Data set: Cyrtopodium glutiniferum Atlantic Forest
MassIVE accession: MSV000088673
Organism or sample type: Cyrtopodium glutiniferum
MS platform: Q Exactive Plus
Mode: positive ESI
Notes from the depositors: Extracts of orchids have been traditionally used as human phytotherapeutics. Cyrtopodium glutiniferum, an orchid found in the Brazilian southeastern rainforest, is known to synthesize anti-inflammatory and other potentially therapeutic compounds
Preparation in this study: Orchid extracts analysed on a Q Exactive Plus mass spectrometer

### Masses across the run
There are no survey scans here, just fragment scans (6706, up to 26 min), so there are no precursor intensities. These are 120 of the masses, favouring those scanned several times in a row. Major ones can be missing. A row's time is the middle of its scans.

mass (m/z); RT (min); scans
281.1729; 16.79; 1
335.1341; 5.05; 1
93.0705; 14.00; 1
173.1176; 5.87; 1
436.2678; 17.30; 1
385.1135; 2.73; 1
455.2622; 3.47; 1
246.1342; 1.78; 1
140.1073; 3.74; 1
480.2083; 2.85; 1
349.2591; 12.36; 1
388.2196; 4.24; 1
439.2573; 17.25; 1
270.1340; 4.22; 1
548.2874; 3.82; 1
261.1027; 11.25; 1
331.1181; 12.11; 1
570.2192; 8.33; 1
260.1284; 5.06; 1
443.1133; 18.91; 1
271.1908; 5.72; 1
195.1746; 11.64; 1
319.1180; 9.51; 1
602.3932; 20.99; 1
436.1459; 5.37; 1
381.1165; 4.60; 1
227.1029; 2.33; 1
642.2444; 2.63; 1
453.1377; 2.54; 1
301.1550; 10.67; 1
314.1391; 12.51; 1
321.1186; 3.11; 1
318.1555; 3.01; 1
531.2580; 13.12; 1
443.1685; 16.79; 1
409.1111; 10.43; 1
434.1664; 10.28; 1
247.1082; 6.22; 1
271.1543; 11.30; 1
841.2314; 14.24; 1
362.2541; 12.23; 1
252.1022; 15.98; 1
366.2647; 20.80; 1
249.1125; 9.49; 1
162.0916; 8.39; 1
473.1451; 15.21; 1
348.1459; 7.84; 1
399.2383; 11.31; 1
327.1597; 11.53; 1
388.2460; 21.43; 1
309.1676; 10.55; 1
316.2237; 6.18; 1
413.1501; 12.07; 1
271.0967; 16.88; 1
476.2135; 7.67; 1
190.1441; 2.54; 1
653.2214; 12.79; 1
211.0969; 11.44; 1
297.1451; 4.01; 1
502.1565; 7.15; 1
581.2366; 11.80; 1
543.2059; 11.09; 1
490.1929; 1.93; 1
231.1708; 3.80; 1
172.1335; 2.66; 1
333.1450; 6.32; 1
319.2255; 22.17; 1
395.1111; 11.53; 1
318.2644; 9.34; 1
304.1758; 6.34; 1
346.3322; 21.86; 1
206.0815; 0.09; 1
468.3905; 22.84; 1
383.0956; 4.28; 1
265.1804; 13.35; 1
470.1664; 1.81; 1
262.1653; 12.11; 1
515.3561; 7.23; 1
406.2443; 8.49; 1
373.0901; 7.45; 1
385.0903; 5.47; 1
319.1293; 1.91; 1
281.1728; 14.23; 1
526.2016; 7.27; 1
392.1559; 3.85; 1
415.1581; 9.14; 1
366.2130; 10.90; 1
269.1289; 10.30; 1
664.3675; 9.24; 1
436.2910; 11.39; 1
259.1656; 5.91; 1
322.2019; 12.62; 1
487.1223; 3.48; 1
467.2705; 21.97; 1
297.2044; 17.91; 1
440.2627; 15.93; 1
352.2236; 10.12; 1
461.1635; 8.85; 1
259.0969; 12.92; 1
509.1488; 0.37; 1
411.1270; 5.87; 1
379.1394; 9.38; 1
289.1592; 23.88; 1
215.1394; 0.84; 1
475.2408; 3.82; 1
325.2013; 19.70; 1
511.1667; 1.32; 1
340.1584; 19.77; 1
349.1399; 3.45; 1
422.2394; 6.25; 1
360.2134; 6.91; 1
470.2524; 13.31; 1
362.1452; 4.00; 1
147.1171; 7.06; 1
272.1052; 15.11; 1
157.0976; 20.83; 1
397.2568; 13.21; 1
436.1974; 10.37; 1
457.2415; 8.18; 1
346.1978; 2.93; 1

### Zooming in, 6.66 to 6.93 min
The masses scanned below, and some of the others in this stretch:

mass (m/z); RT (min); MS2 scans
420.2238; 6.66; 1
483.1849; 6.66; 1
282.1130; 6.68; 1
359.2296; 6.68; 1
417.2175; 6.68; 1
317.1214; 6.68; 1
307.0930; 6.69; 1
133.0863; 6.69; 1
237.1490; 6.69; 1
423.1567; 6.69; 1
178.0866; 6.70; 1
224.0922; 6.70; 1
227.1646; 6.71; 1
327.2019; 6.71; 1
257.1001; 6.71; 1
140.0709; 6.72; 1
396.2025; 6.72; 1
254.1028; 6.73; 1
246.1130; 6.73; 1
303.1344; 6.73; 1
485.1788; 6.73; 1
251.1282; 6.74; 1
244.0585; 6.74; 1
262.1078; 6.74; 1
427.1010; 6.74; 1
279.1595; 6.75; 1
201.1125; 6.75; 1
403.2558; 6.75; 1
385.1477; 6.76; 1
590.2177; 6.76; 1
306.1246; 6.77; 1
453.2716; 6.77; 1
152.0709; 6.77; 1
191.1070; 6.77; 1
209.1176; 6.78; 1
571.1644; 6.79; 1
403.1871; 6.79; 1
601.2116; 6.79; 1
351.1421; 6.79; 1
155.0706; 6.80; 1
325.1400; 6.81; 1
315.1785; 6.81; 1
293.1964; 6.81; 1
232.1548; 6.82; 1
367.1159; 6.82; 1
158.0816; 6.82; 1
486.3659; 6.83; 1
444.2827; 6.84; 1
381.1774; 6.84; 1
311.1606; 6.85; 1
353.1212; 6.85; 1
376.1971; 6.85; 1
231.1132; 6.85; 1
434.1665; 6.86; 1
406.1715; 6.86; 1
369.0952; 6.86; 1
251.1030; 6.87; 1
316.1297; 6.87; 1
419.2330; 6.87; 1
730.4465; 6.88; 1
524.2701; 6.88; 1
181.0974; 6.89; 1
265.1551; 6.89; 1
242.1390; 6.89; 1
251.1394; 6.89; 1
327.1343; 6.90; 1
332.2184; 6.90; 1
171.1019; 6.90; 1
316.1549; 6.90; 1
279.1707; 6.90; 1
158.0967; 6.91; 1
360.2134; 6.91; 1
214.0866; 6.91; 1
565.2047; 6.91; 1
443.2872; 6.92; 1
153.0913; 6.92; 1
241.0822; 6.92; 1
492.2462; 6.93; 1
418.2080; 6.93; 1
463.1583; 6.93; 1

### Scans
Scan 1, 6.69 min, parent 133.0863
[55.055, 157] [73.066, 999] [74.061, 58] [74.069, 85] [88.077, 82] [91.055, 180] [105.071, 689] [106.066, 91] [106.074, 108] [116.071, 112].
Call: Likely formula C6H12O3 ([M+H]+, ion C6H13O3+).
Annotated peaks:
55.055: C4H7+ (C2H6O3 lost)
73.066: C4H9O+ (C2H4O2 lost)

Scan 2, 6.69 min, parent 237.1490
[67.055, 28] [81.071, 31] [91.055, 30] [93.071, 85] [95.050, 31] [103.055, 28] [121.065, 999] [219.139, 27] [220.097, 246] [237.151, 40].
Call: Likely formula C14H20O3 ([M+H]+, ion C14H21O3+). Class: Phenols.
Annotated peaks:
93.071: C7H9+
121.065: C8H9O+
237.151: precursor

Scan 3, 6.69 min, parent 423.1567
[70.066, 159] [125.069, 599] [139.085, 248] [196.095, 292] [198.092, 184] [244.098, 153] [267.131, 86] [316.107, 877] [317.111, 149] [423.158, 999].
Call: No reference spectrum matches. No formula scored well.

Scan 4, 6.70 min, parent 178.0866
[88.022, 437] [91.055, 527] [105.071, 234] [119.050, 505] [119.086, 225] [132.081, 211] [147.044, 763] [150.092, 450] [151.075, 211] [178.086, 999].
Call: The ion is C10H12NO2+.
Chance of each structure for C10H13NO3 [M+H-H2O]+:
0.04 Tyrosine methyl ester, COC(=O)C(N)Cc1ccc(O)cc1
0.04 N-Methyltyrosine, CNC(Cc1ccc(O)cc1)C(=O)O
0.03 N-Acetyldopamine, CC(=O)NCCc1ccc(O)c(O)c1
0.89 none of these
Annotated peaks:
91.055: C7H7+ (C3H5NO2 lost)
105.071: C8H9+ (C2H3NO2 lost)
119.050: C8H7O+ (C2H5NO lost)
119.086: C9H11+ (CHNO2 lost)
132.081: C9H10N+ (CH2O2 lost)
147.044: C9H7O2+ (CH5N lost)
150.092: C9H12NO+ (CO lost)
151.075: C9H11O2+ (HCN lost)
178.086: precursor

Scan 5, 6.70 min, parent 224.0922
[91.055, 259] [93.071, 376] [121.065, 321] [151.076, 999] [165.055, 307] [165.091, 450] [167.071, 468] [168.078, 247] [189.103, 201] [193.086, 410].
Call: The ion is C11H14NO4+.
Annotated peaks:
91.055: C7H7+
93.071: C7H9+
121.065: C8H9O+
151.076: C9H11O2+ (C2H3NO2 lost)
165.055: C9H9O3+ (C2H5NO lost)
165.091: C10H13O2+ (CHNO2 lost)
167.071: C9H11O3+ (C2H3NO lost)
168.078: C9H12O3+•

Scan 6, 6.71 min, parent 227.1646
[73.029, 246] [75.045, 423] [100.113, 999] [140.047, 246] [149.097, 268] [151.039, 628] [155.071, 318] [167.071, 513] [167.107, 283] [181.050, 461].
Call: Likely formula C13H22O3 ([M+H]+, ion C13H23O3+).

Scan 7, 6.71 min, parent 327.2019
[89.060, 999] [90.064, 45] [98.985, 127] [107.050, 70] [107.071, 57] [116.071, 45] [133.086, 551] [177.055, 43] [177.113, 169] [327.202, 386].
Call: [M+H]+ of C14H30O8, probably heptaethylene glycol, OCCOCCOCCOCCOCCOCCOCCO. Class: Organooxygen compounds.
Chance of each structure for C14H30O8 [M+H]+:
0.78 heptaethylene glycol, OCCOCCOCCOCCOCCOCCOCCO
0.22 none of these
Annotated peaks:
89.060: C4H9O2+ from *CCOCCO
107.050: C7H7O+
107.071: C4H11O3+ from *OCCOCCO
133.086: C6H13O3+ from *CCOCCOCCO
177.113: C8H17O4+ from *CCOCCOCCOCCO
327.202: precursor

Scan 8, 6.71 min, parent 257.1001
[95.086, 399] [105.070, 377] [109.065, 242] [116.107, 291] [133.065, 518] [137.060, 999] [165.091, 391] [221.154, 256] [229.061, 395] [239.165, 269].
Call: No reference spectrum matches. No formula scored well. Low-mass fragments fit 105.070 C8H9+, 95.086 C7H11+.

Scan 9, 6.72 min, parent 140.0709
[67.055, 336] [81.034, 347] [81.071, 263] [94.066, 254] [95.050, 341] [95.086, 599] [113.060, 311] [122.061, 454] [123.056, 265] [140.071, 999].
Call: The ion is C7H10NO2+.
Annotated peaks:
67.055: C5H7+ (C2H3NO2 lost)
81.034: C5H5O+ (C2H5NO lost)
81.071: C6H9+ (CHNO2 lost)
94.066: C6H8N+ (CH2O2 lost)
95.050: C6H7O+ (CH3NO lost)
113.060: C6H9O2+ (HCN lost)
122.061: C7H8NO+ (H2O lost)
140.071: precursor

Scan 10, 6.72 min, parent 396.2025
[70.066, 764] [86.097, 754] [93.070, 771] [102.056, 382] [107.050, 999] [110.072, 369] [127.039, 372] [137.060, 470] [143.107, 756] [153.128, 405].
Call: Ion formula probably C20H30NO7+. This scan alone may not settle the call.
Annotated peaks:
70.066: C4H8N+
86.097: C5H12N+
93.070: C7H9+
102.056: C4H8NO2+
107.050: C7H7O+
127.039: C6H7O3+
137.060: C8H9O2+
143.107: C8H15O2+
153.128: C10H17O+

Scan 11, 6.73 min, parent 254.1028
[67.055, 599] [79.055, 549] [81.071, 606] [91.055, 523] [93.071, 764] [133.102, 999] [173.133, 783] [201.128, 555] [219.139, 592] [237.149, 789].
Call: Ion formula probably C12H16NO5+.
Annotated peaks:
67.055: C5H7+
79.055: C6H7+
81.071: C6H9+
91.055: C7H7+
93.071: C7H9+
133.102: C10H13+

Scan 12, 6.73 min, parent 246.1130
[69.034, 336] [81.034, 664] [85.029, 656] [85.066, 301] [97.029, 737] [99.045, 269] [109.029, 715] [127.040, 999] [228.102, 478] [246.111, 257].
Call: The ion is C14H16NO3+.
Annotated peaks:
69.034: C4H5O+
81.034: C5H5O+
85.029: C4H5O2+
85.066: C5H9O+
97.029: C5H5O2+
99.045: C5H7O2+
109.029: C6H5O2+
127.040: C6H7O3+
228.102: C14H14NO2+ (H2O lost)
246.111: precursor

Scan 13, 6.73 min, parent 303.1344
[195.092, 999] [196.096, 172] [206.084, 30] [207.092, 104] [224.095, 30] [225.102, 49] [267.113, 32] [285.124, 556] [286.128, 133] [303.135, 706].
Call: [M+H]+ of C16H18N2O4; best candidate, uncertain: Aspergillspin B, OCC(O)C(O)CC(O)c1nccc2c1[nH]c1ccccc12. Class: Harmala alkaloids.
Chance of each structure for C16H18N2O4 [M+H]+:
0.63 Aspergillspin B, OCC(O)C(O)CC(O)c1nccc2c1[nH]c1ccccc12
0.37 none of these
Annotated peaks:
195.092: C13H11N2+
207.092: C14H11N2+
285.124: C16H17N2O3+ (H2O lost)
303.135: precursor

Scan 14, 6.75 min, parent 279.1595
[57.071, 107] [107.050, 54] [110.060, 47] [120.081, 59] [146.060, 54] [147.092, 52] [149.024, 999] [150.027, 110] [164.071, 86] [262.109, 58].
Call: Likely formula C16H22O4 ([M+H]+, ion C16H23O4+). Class: Benzene and substituted derivatives.
Chance of each structure for C16H22O4 [M+H]+:
0.10 Octyl hydrogen phthalate, CCCCCCCCOC(=O)c1ccccc1C(=O)O
0.10 Diisobutyl phthalate, CC(C)COC(=O)c1ccccc1C(=O)OCC(C)C
0.07 Dibutyl phthalate, CCCCOC(=O)c1ccccc1C(=O)OCCCC
0.04 Butyl isobutyl phthalate, CCCCOC(=O)c1ccccc1C(=O)OCC(C)C
0.69 none of these
Annotated peaks:
57.071: C4H9+
107.050: C7H7O+
149.024: C8H5O3+

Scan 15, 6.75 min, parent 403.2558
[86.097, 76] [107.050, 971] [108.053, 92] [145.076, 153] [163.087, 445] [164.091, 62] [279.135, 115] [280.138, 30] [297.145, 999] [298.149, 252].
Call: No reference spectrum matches. No formula scored well. Low-mass fragments fit 163.087 C9H11N2O+, 145.076 C9H9N2+, 107.050 C7H7O+, 86.097 C5H12N+.

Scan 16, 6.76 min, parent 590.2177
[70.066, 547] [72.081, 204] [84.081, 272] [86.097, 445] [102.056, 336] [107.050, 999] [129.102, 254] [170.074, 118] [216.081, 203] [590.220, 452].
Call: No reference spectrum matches. Formula candidates: C28H36N3O9S+ 0.13. Low-mass fragments fit 107.050 C7H7O+, 102.056 C4H8NO2+, 86.097 C5H12N+, 84.081 C5H10N+, 72.081 C4H10N+, 70.066 C4H8N+. Commonly read as 86.097 (leucine or isoleucine immonium), 84.081 (lysine or pipecolate immonium), 70.066 (proline immonium), though other structures fit.

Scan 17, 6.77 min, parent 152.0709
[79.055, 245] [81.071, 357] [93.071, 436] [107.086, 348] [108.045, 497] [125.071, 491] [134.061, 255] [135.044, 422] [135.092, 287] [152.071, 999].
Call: The ion is C8H10NO2+.
Annotated peaks:
79.055: C6H7+ (C2H3NO2 lost)
81.071: C6H9+ (C2HNO2 lost)
93.071: C7H9+ (CHNO2 lost)
108.045: C6H6NO+ (C2H4O lost)
134.061: C8H8NO+ (H2O lost)
135.044: C8H7O2+ (NH3 lost)
152.071: precursor

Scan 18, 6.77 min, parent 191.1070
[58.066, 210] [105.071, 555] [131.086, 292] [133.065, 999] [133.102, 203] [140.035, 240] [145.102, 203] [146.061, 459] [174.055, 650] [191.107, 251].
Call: The ion is C12H15O2+. This ion alone may not settle the call.
Annotated peaks:
105.071: C8H9+ (C4H6O2 lost)
131.086: C10H11+ (C2H4O2 lost)
133.065: C9H9O+ (C3H6O lost)
133.102: C10H13+ (C2H2O2 lost)
145.102: C11H13+ (CH2O2 lost)
191.107: precursor

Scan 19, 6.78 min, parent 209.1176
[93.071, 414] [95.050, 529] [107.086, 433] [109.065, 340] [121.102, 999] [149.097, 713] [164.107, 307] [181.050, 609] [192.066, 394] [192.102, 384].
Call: The ion is C12H17O3+.
Annotated peaks:
93.071: C7H9+
95.050: C6H7O+
107.086: C8H11+
109.065: C7H9O+
121.102: C9H13+ (C3H4O3 lost)
149.097: C10H13O+ (C2H4O2 lost)

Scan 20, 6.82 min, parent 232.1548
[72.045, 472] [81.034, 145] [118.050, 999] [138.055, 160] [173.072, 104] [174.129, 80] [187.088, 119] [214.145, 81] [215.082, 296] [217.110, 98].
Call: The ion is C11H22NO4+.
Annotated peaks:
72.045: C3H6NO+
81.034: C5H5O+
118.050: C4H8NO3+
214.145: C11H20NO3+ (H2O lost)

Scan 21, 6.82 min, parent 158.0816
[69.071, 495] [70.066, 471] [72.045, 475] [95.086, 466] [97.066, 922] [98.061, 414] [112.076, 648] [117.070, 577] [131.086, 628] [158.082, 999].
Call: The ion is C7H12NO3+.
Annotated peaks:
69.071: C5H9+ (C2H3NO3 lost)
70.066: C4H8N+ (C3H4O3 lost)
72.045: C3H6NO+ (C4H6O2 lost)
97.066: C6H9O+ (CH3NO2 lost)
98.061: C5H8NO+ (C2H4O2 lost)
112.076: C6H10NO+ (CH2O2 lost)
158.082: precursor

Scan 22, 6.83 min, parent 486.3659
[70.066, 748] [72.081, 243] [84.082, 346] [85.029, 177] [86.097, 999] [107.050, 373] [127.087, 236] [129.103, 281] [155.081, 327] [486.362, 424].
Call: Likely formula C24H47N5O5 ([M+H]+, ion C24H48N5O5+). Class: Polypeptides. This scan alone may not settle the call.
Annotated peaks:
70.066: C4H8N+
72.081: C4H10N+
84.082: C5H10N+
85.029: C4H5O2+
86.097: C5H12N+
107.050: C7H7O+
127.087: C6H11N2O+
129.103: C6H13N2O+
486.362: precursor

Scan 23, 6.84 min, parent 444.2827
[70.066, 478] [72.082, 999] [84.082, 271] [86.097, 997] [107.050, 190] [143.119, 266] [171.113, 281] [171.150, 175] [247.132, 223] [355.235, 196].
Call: Ion formula probably C20H38N5O6+.
Chance of each structure for C20H37N5O6 [M+H]+:
0.15 CCC(C)C(NC(=O)C(NC(=O)C(N)C(C)C)C(C)C)C(=O)NC(CC(N)=O)C(=O)O
0.03 CCC(C)C(NC(=O)C(C)NC(=O)C(N)C(C)C)C(=O)NC(C)C(=O)NC(C)C(=O)O (in silico)
0.82 none of these
Annotated peaks:
70.066: C4H8N+
72.082: C4H10N+
84.082: C5H10N+
86.097: C5H12N+
107.050: C7H7O+
143.119: C7H15N2O+
171.113: C8H15N2O2+
171.150: C9H19N2O+
355.235: C17H31N4O4+ (C3H7NO2 lost)

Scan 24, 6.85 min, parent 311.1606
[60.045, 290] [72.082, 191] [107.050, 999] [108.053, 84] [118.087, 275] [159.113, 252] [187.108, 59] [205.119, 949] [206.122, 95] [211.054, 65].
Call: Likely formula C15H22N2O5 ([M+H]+, ion C15H23N2O5+). Class: Carboxylic acids and derivatives.
Annotated peaks:
60.045: C2H6NO+
72.082: C4H10N+
107.050: C7H7O+
118.087: C5H12NO2+
159.113: C7H15N2O2+
187.108: C8H15N2O3+
205.119: C8H17N2O4+

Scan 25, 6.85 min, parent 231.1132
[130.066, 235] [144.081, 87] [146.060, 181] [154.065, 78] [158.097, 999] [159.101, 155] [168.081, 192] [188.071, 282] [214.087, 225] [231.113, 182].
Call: Neutral formula C13H14N2O2 ([M+H]+); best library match Tetrahydroharman-3-carboxylic acid, SMILES CC1NC(C(=O)O)Cc2c1[nH]c1ccccc21. Compound class: Harmala alkaloids.
Annotated peaks:
130.066: C9H8N+ indolylmethyl (quinolinium)
144.081: C10H10N+ (C3H5NO2 lost)
146.060: C9H8NO+ (C4H7NO lost)
154.065: C11H8N+ (C2H7NO2 lost)
158.097: C11H12N+ (C2H3NO2 lost)
168.081: C12H10N+ (CH5NO2 lost)
188.071: C11H10NO2+ (C2H5N lost)
214.087: C13H12NO2+ (NH3 lost)
231.113: precursor

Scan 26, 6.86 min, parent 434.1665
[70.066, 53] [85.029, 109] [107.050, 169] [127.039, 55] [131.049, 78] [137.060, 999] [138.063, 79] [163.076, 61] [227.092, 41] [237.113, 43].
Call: Likely formula C18H24O11 ([M+NH4]+, ion C18H28NO11+).
Annotated peaks:
85.029: C4H5O2+
107.050: C7H7O+
127.039: C6H7O3+
131.049: C9H7O+
137.060: C8H9O2+
163.076: C10H11O2+
227.092: C11H15O5+
237.113: C13H17O4+

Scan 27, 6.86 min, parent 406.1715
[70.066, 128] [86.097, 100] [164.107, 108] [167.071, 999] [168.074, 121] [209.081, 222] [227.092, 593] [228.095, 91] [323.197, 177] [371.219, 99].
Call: Likely formula C17H24O10 ([M+NH4]+, ion C17H28NO10+).
Annotated peaks:
164.107: C10H14NO+
167.071: C9H11O3+
209.081: C11H13O4+
227.092: C11H15O5+

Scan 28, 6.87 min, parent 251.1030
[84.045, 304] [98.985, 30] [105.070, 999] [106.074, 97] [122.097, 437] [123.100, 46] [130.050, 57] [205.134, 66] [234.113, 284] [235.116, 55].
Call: Ion formula probably C12H15N2O4+.
Annotated peaks:
84.045: C4H6NO+
105.070: C8H9+
122.097: C8H12N+
130.050: C5H8NO3+

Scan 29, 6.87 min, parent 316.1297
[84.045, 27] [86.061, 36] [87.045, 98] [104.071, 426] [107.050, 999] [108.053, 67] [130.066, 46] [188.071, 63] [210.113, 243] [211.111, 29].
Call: The ion is C16H18N3O4+. Class: Carboxylic acids and derivatives.
Annotated peaks:
87.045: C4H7O2+
104.071: C4H10NO2+
107.050: C7H7O+
130.066: C9H8N+
188.071: C11H10NO2+

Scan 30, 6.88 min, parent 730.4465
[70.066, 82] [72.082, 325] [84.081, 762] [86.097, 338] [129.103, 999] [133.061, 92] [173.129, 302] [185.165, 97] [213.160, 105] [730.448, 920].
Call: Likely formula C32H59N9O10 ([M+H]+, ion C32H60N9O10+). Class: Carboxylic acids and derivatives.
Annotated peaks:
70.066: C4H8N+
72.082: C4H10N+
84.081: C5H10N+
86.097: C5H12N+
129.103: C6H13N2O+
133.061: C4H9N2O3+
173.129: C8H17N2O2+
185.165: C10H21N2O+
213.160: C11H21N2O2+
730.448: precursor

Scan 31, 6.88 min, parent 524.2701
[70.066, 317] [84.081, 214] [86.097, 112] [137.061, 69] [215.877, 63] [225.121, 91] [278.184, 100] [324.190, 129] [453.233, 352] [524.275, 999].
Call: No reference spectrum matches. No formula scored well. Low-mass fragments fit 86.097 C5H12N+, 84.081 C5H10N+, 70.066 C4H8N+. Commonly read as 86.097 (leucine or isoleucine immonium), 84.081 (lysine or pipecolate immonium), 70.066 (proline immonium), though other structures fit.

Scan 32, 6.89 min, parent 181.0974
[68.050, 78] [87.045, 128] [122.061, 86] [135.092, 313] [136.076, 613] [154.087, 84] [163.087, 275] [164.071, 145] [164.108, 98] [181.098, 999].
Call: The ion is C9H13N2O2+.
Annotated peaks:
68.050: C4H6N+
87.045: C4H7O2+ (C5H6N2 lost)
122.061: C7H8NO+ (C2H5NO lost)
135.092: C8H11N2+ (CH2O2 lost)
136.076: C8H10NO+ (CH3NO lost)
154.087: C8H12NO2+ (HCN lost)
163.087: C9H11N2O+ (H2O lost)
164.071: C9H10NO2+ (NH3 lost)
181.098: precursor

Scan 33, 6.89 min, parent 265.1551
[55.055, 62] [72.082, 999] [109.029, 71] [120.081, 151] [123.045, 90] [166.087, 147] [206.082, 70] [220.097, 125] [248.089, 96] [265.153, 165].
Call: Likely formula C14H20N2O3 ([M+H]+, ion C14H21N2O3+). Class: Carboxylic acids and derivatives.
Chance of each structure for C14H20N2O3 [M+H]+:
0.32 Valylphenylalanine, CC(C)C(N)C(=O)NC(Cc1ccccc1)C(=O)O
0.68 none of these
Annotated peaks:
55.055: C4H7+
72.082: C4H10N+
109.029: C6H5O2+
120.081: C8H10N+
123.045: C7H7O2+
166.087: C9H12NO2+ (C5H9NO lost)
206.082: C11H12NO3+ (C3H9N lost)
265.153: precursor

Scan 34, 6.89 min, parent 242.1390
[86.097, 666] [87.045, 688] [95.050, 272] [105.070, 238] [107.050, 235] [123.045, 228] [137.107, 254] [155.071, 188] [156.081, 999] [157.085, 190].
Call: The ion is C12H20NO4+.
Annotated peaks:
87.045: C4H7O2+
95.050: C6H7O+
105.070: C8H9+
107.050: C7H7O+
123.045: C7H7O2+
155.071: C8H11O3+ (C4H9NO lost)
156.081: C11H10N+

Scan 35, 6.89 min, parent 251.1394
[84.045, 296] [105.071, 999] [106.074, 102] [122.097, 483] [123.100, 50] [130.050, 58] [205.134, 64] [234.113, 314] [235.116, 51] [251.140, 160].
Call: Likely formula C13H18N2O3 ([M+H]+, ion C13H19N2O3+). Class: Carboxylic acids and derivatives.
Chance of each structure for C13H18N2O3 [M+H]+:
0.23 2-amino-5-oxo-5-(2-phenylethylamino)pentanoic acid, NC(CCC(=O)NCCc1ccccc1)C(=O)O (in silico)
0.77 none of these
Annotated peaks:
84.045: C4H6NO+
105.071: C8H9+
122.097: C8H12N+
130.050: C5H8NO3+
205.134: C12H17N2O+ (CH2O2 lost)
234.113: C13H16NO3+ (NH3 lost)
251.140: precursor

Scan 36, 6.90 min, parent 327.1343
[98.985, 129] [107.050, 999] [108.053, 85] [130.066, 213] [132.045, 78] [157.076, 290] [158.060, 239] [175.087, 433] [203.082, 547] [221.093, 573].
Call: Likely formula C18H18N2O4 ([M+H]+, ion C18H19N2O4+).
Annotated peaks:
107.050: C7H7O+
130.066: C9H8N+
132.045: C8H6NO+
157.076: C10H9N2+
158.060: C10H8NO+
175.087: C10H11N2O+
203.082: C11H11N2O2+
221.093: C11H13N2O3+

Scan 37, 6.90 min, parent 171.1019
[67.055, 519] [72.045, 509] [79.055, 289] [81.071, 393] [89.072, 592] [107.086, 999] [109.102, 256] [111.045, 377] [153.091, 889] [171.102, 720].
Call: Likely formula C9H14O3 ([M+H]+, ion C9H15O3+).
Annotated peaks:
67.055: C5H7+
79.055: C6H7+ (C3H8O3 lost)
81.071: C6H9+ (C3H6O3 lost)
107.086: C8H11+ (CH2O2 + H2O lost)
109.102: C8H13+ (CH2O3 lost)
111.045: C6H7O2+ (C3H8O lost)
153.091: C9H13O2+ (H2O lost)
171.102: precursor

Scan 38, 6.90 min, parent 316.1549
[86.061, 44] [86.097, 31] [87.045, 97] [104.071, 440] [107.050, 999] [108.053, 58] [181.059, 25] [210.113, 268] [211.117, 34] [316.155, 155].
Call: Likely formula C18H21NO4 ([M+H]+, ion C18H22NO4+).
Annotated peaks:
86.061: C4H8NO+
87.045: C4H7O2+
104.071: C4H10NO2+
107.050: C7H7O+
210.113: C11H16NO3+
316.155: precursor

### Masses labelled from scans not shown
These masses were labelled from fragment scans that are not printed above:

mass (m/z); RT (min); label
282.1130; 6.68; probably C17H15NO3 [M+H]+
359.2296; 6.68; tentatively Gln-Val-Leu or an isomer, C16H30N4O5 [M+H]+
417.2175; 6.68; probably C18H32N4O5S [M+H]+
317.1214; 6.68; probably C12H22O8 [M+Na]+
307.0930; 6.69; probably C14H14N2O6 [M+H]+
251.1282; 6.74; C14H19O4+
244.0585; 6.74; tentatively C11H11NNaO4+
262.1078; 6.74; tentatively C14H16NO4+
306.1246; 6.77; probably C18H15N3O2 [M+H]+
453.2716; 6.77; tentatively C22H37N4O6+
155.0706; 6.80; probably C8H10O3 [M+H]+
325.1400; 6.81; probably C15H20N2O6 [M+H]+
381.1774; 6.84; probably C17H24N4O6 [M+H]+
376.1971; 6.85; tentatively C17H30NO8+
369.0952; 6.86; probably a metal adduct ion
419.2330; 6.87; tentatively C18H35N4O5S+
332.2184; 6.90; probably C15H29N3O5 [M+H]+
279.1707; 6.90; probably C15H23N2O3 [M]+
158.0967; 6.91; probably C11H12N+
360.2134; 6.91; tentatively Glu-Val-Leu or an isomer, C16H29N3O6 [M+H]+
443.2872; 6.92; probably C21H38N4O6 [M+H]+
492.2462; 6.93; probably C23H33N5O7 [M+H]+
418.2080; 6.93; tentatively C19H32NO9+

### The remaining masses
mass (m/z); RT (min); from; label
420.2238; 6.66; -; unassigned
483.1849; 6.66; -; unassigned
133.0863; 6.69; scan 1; probably C6H12O3 [M+H]+
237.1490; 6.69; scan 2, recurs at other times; probably C14H20O3 [M+H]+ (perhaps background, or a peak's tail)
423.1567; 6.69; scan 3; unassigned
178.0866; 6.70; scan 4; C10H12NO2+
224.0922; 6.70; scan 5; C11H14NO4+
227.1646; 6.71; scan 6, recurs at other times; probably C13H22O3 [M+H]+ (perhaps background, or a peak's tail)
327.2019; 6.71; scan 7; likely heptaethylene glycol, C14H30O8 [M+H]+, usually a lab contaminant
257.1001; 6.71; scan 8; unassigned
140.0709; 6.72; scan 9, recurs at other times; C7H10NO2+ (perhaps background, or a peak's tail)
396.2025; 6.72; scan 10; tentatively C20H30NO7+
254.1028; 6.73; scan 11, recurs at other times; tentatively C12H16NO5+ (perhaps background, or a peak's tail)
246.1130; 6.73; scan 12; C14H16NO3+
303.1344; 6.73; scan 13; tentatively Aspergillspin B, C16H18N2O4 [M+H]+
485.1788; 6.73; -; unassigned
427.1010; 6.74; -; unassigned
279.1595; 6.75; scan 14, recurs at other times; probably C16H22O4 [M+H]+ (perhaps background, or a peak's tail)
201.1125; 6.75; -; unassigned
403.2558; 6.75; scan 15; unassigned
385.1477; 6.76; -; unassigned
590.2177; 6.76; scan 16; unassigned
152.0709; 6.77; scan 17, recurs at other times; C8H10NO2+ (perhaps background, or a peak's tail)
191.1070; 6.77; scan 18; probably C12H15O2+
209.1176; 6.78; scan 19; C12H17O3+
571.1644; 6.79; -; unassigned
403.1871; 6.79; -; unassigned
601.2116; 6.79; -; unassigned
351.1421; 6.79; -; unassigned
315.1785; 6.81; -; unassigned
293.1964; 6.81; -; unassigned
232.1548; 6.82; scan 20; C11H22NO4+
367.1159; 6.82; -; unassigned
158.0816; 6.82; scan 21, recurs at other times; C7H12NO3+ (perhaps background, or a peak's tail)
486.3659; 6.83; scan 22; probably C24H47N5O5 [M+H]+
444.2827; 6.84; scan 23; tentatively C20H38N5O6+
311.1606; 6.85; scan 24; probably C15H22N2O5 [M+H]+
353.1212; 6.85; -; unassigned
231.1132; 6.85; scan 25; putatively Tetrahydroharman-3-carboxylic acid, C13H14N2O2 [M+H]+
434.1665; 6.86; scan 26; probably C18H24O11 [M+NH4]+
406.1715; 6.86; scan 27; probably C17H24O10 [M+NH4]+
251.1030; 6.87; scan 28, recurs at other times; tentatively C12H15N2O4+ (perhaps background, or a peak's tail)
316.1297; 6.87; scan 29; C16H18N3O4+
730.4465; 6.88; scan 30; probably C32H59N9O10 [M+H]+
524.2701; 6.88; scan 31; unassigned
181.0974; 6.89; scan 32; C9H13N2O2+
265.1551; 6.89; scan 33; probably C14H20N2O3 [M+H]+
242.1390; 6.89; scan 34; C12H20NO4+
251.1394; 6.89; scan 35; probably C13H18N2O3 [M+H]+
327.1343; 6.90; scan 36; probably C18H18N2O4 [M+H]+
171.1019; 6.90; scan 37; probably C9H14O3 [M+H]+
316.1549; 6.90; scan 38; probably C18H21NO4 [M+H]+
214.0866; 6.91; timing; probably [M+H-NH3]+ of the molecule that gives 231.1132 (putatively Tetrahydroharman-3-carboxylic acid)
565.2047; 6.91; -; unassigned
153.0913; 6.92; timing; probably [M+H-H2O]+ of the molecule that gives 171.1019 (C9H14O3)
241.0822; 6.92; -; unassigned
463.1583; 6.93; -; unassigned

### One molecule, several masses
- At 6.85 min, 2 masses probably come from one molecule, putatively Tetrahydroharman-3-carboxylic acid (C13H14N2O2): 231.1132 [M+H]+ and 214.0866 [M+H-NH3]+.
- At 6.90 min, 2 masses probably come from one molecule, C9H14O3: 171.1019 [M+H]+ and 153.0913 [M+H-H2O]+.